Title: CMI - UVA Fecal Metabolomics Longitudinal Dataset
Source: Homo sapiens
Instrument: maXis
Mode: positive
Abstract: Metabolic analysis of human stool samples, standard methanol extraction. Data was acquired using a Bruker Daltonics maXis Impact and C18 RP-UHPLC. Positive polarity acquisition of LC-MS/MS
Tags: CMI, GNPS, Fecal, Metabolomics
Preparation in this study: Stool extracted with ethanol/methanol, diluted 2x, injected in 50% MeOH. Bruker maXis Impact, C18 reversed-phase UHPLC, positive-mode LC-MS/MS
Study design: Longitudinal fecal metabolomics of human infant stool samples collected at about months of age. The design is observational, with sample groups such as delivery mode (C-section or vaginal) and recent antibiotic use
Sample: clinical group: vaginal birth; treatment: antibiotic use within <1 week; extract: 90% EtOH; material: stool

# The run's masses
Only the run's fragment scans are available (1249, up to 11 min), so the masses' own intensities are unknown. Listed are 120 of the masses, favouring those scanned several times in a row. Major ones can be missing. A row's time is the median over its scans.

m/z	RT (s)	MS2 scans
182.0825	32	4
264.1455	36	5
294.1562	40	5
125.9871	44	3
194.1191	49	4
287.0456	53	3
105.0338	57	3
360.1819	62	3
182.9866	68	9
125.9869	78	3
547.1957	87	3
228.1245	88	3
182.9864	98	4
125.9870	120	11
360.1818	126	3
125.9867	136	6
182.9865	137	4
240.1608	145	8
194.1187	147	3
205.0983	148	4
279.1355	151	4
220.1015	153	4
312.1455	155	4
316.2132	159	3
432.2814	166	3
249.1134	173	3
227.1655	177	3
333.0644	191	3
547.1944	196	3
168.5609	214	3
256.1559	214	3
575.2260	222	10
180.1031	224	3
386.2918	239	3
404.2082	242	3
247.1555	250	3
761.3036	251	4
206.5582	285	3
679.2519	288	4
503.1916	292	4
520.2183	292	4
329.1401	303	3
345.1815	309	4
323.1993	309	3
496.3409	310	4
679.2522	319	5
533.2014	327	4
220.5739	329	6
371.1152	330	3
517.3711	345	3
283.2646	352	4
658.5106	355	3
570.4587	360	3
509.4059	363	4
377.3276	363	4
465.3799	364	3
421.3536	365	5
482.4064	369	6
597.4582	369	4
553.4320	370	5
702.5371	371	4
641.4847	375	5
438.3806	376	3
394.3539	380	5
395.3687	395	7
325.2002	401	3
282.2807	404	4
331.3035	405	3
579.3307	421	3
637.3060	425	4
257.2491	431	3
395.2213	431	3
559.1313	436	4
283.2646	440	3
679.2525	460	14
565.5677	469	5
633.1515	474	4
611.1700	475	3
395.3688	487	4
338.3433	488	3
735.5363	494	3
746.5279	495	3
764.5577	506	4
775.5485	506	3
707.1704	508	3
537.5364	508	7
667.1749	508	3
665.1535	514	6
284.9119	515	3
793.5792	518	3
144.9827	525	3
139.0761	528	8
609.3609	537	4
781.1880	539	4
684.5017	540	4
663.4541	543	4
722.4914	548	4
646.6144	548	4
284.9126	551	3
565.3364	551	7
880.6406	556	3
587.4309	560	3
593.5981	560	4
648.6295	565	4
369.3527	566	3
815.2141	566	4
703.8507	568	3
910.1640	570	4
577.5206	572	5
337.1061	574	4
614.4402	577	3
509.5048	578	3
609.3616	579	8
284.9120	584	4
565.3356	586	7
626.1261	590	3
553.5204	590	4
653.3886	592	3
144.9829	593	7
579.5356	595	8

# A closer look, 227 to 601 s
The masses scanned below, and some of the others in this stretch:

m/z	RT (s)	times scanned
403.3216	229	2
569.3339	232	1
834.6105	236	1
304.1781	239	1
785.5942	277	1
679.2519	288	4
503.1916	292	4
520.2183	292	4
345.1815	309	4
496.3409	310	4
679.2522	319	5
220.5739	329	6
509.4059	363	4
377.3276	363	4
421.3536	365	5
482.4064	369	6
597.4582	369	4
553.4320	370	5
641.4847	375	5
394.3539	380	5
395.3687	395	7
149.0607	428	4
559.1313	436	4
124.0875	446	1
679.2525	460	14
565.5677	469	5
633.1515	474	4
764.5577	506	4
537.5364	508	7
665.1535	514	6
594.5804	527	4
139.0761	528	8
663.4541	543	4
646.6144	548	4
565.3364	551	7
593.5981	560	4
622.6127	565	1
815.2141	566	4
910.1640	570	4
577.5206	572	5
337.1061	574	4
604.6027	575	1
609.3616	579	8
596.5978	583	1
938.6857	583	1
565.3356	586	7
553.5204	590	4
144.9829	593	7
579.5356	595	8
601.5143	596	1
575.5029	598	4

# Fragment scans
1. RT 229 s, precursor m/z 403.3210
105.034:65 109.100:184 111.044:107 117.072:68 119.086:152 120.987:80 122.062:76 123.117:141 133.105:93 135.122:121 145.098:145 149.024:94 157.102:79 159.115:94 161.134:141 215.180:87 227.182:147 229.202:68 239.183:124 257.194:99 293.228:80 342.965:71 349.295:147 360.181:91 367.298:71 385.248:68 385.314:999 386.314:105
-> Composition C26H43O3+; not identified further. (p = 0.99).
Peak assignments:
- 105.034 C7H5O+
- 111.044 C6H7O2+
- 119.086 C9H11+
- 123.117 C9H15+
- 149.024 C8H5O3+
- 157.102 C12H13+
- 161.134 C12H17+
- 215.180 C16H23+
- 385.314 C26H41O2+ loss of H2O

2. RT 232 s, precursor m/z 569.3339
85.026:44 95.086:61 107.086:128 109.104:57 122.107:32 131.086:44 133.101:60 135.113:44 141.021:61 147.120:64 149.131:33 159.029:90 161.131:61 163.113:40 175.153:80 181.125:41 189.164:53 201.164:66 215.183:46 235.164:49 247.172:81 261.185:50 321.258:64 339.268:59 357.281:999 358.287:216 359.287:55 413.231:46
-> Level 3: C30H48O10 | [M+H]+ | 23-carboxy-7-hydroxy-24-norcholan-3-yl b-D-glucopyranosiduronic acid or isomer | CC(CCC(=O)O)C1CCC2C3C(O)CC4CC(OC5OC(C(=O)O)C(O)C(O)C5O)CCC4(C)C3CCC12C The spectrum does not separate it from CC(CCC(=O)O)C1CCC2C3CCC4CC(OC5OC(C(=O)O)C(O)C(O)C5O)CCC4(C)C3CC(O)C12C.
Peak assignments:
- 107.086 C8H11+
- 159.029 C6H7O5+
- 189.164 C14H21+
- 201.164 C15H21+
- 247.172 C16H23O2+
- 261.185 C17H25O2+
- 339.268 C24H35O+
- 357.281 C24H37O2+

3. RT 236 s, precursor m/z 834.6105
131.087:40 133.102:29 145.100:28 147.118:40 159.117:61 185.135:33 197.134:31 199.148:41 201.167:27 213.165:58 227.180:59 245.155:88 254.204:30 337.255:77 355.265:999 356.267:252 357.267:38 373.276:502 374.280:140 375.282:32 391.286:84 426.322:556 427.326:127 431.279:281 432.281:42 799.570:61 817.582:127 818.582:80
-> Composition C48H84NO10+; not identified further. (p = 0.97).
Peak assignments:
- 147.118 C11H15+
- 159.117 C12H15+
- 199.148 C15H19+
- 213.165 C16H21+
- 227.180 C17H23+
- 245.155 C16H21O2+
- 337.255 C24H33O+
- 355.265 C24H35O2+
- 373.276 C24H37O3+
- 391.286 C24H39O4+
- 426.322 C24H44NO5+
- 431.279 C26H39O5+
- 817.582 C48H81O10+ loss of NH3
- 818.582 C47H80NO10+ loss of CH4

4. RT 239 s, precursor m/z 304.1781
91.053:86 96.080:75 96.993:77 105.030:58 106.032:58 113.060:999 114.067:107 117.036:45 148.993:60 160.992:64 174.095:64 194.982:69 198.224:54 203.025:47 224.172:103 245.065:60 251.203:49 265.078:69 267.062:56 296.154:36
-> Best ion formula, uncertain: C14H26NO6+. A better scan would help confirm this. (p = 0.79).
Peak assignments:
- 96.080 C6H10N+
- 96.993 C4HO3+
- 113.060 C6H9O2+

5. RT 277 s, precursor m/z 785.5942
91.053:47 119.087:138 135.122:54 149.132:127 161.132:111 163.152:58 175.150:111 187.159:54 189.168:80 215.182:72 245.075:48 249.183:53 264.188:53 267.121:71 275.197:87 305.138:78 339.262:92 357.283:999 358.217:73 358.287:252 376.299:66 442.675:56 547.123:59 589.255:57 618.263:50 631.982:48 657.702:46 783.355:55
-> Composition C48H81O8+; not identified further. (p = 0.98).
Peak assignments:
- 119.087 C9H11+
- 149.132 C11H17+
- 175.150 C13H19+
- 305.138 C17H21O5+
- 357.283 C24H37O2+

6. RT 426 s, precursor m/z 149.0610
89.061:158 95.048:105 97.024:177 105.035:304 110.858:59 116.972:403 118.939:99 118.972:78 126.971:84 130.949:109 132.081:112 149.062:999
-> No formula scored well. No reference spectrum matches.

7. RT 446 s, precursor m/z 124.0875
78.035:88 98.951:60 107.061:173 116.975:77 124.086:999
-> Likely formula C6H9N3 ([M+H]+, ion C6H10N3+). (p = 0.97).
Structure candidates for C6H9N3 [M+H]+, most likely first:
- benzene-1,3,5-triamine, Nc1cc(N)cc(N)c1: 0.34
- benzene-1,2,4-triamine, Nc1ccc(N)c(N)c1: 0.10
- CC(=N)C=C(N)C=C=N: 0.03
- other: 0.53
Peak assignments:
- 78.035 C5H4N+ loss of CH6N2
- 107.061 C6H7N2+ loss of NH3
- 124.086 C6H10N3+ (precursor)

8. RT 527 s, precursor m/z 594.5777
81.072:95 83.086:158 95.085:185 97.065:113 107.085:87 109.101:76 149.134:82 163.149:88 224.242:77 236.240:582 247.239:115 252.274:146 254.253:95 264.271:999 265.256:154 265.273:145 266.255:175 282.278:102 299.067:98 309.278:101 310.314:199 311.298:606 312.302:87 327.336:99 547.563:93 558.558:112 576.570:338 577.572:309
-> Precursor loses H2O to 576.570, 2 H2O to 558.558. Small ions: 163.149 C12H19+, 149.134 C11H17+, 83.086 C6H11+. No formula scored well. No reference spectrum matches.

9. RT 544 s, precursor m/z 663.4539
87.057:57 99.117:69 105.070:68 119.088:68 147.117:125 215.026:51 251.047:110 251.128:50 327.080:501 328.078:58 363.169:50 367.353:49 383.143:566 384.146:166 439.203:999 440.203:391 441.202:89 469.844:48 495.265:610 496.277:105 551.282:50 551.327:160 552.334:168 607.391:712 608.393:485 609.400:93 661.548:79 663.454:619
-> [M+H]+ of C42H63O4P. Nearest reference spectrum Tris(2,4-di-tert-butylphenyl)phosphate, CC(C)(C)c1ccc(OP(=O)(Oc2ccc(C(C)(C)C)cc2C(C)(C)C)Oc2ccc(C(C)(C)C)cc2C(C)(C)C)c(C(C)(C)C)c1; the fit is partial, so an isomer is as likely.
Peak assignments:
- 327.080 C18H16O4P+
- 383.143 C22H24O4P+
- 439.203 C26H32O4P+
- 495.265 C30H40O4P+
- 607.391 C38H56O4P+ loss of C4H8
- 663.454 C42H64O4P+ (precursor)

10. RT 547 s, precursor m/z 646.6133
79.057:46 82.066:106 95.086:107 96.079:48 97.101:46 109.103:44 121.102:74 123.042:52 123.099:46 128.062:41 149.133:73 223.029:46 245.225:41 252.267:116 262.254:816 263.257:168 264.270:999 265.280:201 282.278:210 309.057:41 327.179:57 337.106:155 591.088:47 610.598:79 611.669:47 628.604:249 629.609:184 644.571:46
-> A weak lead: Cer 42:3;O2, C42H79NO3, [M+H]+. (p = 0.51).
Peak assignments:
- 82.066 C5H8N+
- 95.086 C7H11+
- 97.101 C7H13+
- 109.103 C8H13+
- 121.102 C9H13+
- 149.133 C11H17+
- 262.254 C18H32N+
- 264.270 C18H34N+
- 610.598 C42H76NO+ loss of 2 H2O
- 628.604 C42H78NO2+ loss of H2O
- 629.609 C42H79NO2+•

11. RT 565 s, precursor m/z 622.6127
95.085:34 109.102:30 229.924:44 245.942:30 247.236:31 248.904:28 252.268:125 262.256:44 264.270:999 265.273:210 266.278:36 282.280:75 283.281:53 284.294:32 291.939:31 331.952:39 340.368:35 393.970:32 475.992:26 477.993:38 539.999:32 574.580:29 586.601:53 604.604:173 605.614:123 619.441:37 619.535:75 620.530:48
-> Level 3: Cer 18:1;O2/22:0 | C40H79NO3 | [M+H]+.
Peak assignments:
- 252.268 C17H34N+
- 264.270 C18H34N+
- 282.280 C18H36NO+
- 604.604 C40H78NO2+ loss of H2O

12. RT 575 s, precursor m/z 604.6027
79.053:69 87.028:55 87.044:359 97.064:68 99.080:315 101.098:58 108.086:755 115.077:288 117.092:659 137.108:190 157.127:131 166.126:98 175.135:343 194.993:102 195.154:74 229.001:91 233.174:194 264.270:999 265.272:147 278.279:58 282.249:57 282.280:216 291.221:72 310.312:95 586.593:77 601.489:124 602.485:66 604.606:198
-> Lipid: Cer 18:1;O2/22:0 (C40H79NO3, [M+H-H2O]+).
Peak assignments:
- 87.044 C4H7O2+
- 99.080 C6H11O+
- 115.077 C6H11O2+
- 117.092 C6H13O2+
- 175.135 C12H17N+•
- 264.270 C18H34N+
- 282.280 C18H36NO+
- 310.312 C20H40NO+
- 586.593 C40H76NO+ loss of H2O
- 604.606 C40H78NO2+ (precursor)

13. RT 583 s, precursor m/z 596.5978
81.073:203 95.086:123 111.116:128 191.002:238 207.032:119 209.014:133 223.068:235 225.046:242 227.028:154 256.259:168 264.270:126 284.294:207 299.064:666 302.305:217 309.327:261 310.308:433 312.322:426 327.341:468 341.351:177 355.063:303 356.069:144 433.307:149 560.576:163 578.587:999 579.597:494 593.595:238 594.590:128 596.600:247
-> Composition C38H78NO3+; not identified further. Some main peaks are unassigned, so the spectrum may be mixed.

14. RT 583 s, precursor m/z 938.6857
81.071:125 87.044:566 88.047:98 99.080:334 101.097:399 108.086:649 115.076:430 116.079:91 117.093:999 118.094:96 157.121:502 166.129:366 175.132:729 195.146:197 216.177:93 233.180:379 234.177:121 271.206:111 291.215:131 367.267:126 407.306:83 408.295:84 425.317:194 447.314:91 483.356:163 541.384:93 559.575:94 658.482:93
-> Small ions: 101.097 C6H13O+, 87.044 C4H7O2+, 81.071 C6H9+. No formula scored well. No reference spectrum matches.

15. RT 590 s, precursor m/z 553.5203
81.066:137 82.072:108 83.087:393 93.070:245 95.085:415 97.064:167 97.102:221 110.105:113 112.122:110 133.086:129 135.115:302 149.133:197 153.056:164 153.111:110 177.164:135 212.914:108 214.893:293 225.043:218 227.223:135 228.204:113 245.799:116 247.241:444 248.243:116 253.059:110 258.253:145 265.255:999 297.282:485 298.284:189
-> Best ion formula, uncertain: C35H69O4+.

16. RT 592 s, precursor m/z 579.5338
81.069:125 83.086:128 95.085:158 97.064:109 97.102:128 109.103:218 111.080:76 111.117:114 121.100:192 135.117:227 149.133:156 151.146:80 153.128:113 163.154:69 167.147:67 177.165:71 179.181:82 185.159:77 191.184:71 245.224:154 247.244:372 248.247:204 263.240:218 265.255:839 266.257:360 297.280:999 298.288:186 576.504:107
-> Best ion formula, uncertain: C37H71O4+. (p = 0.61).
Peak assignments:
- 81.069 C6H9+
- 83.086 C6H11+
- 95.085 C7H11+
- 97.064 C6H9O+
- 97.102 C7H13+
- 109.103 C8H13+
- 111.080 C7H11O+
- 111.117 C8H15+
- 135.117 C10H15+
- 149.133 C11H17+
- 153.128 C10H17O+
- 177.165 C13H21+
- 179.181 C13H23+
- 247.244 C18H31+
- 263.240 C18H31O+
- 265.255 C18H33O+
- 297.280 C19H37O2+

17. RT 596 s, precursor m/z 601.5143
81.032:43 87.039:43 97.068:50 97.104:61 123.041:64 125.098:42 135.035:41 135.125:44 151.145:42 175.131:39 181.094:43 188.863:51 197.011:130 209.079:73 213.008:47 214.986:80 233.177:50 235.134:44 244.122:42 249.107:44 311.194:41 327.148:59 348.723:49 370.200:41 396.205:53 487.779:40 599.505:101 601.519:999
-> Best ion formula, uncertain: C37H70NaO4+. This ion alone may not settle the call.

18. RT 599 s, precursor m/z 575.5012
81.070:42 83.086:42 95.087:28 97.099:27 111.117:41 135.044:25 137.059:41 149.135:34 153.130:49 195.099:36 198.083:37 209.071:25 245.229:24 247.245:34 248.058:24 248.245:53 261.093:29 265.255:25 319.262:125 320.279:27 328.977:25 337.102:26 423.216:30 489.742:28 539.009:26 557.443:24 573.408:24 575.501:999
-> Small ions: 111.117 C8H15+, 95.087 C7H11+, 83.086 C6H11+, 81.070 C6H9+. No formula scored well. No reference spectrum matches.

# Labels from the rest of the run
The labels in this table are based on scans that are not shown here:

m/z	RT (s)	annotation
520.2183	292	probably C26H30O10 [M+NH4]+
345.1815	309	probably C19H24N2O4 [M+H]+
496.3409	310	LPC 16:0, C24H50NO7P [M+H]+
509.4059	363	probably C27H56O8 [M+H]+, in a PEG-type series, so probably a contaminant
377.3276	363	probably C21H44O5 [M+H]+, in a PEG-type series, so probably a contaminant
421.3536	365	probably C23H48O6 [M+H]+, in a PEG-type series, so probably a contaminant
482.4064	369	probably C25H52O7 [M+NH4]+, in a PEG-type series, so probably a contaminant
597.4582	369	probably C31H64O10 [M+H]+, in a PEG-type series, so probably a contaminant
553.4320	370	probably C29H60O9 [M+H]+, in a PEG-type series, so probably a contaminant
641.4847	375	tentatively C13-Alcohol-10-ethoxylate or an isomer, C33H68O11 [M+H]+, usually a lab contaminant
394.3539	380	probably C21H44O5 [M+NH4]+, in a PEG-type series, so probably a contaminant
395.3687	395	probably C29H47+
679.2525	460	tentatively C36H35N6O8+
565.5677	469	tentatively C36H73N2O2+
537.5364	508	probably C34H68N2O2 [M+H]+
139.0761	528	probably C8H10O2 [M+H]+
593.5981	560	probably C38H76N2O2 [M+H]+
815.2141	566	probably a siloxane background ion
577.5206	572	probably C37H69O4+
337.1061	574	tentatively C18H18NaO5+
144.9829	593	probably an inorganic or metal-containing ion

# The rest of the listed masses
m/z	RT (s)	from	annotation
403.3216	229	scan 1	C26H43O3+
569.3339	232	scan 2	tentatively 23-carboxy-7-hydroxy-24-norcholan-3-yl b-D-glucopyranosiduronic acid or an isomer, C30H48O10 [M+H]+
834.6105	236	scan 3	C48H84NO10+
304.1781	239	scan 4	tentatively C14H26NO6+
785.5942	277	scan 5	C48H81O8+
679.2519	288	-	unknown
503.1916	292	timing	probably [M+H]+ of the molecule that gives 520.2183 (C26H30O10)
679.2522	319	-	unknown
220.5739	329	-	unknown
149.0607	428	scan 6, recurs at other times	unknown (perhaps background, or a peak's tail)
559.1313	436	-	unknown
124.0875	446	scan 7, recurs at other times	probably C6H9N3 [M+H]+ (perhaps background, or a peak's tail)
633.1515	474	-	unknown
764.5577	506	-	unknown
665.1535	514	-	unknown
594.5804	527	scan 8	unknown
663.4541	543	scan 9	tentatively Tris(2,4-di-tert-butylphenyl)phosphate or an isomer, C42H63O4P [M+H]+, usually a lab contaminant
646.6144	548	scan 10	tentatively Cer 42:3;O2, C42H79NO3 [M+H]+
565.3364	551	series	probably an ethoxylated polymer, in a series 44.026 Da apart in neutral mass
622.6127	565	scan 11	Cer 18:1;O2/22:0, C40H79NO3 [M+H]+
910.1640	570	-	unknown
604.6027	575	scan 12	Cer 18:1;O2/22:0, C40H79NO3 [M+H-H2O]+
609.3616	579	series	probably an ethoxylated polymer, in a series 44.026 Da apart in neutral mass
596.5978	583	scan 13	probably C38H78NO3+ (the spectrum may be mixed)
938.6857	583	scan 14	unknown
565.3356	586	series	probably an ethoxylated polymer, in a series 44.026 Da apart in neutral mass
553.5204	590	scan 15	tentatively C35H69O4+
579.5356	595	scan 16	tentatively C37H71O4+
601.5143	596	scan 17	tentatively C37H70NaO4+
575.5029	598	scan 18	unknown

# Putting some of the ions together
- At 292 s, 2 masses probably come from one molecule, C26H30O10: 520.2183 [M+NH4]+ and 503.1916 [M+H]+.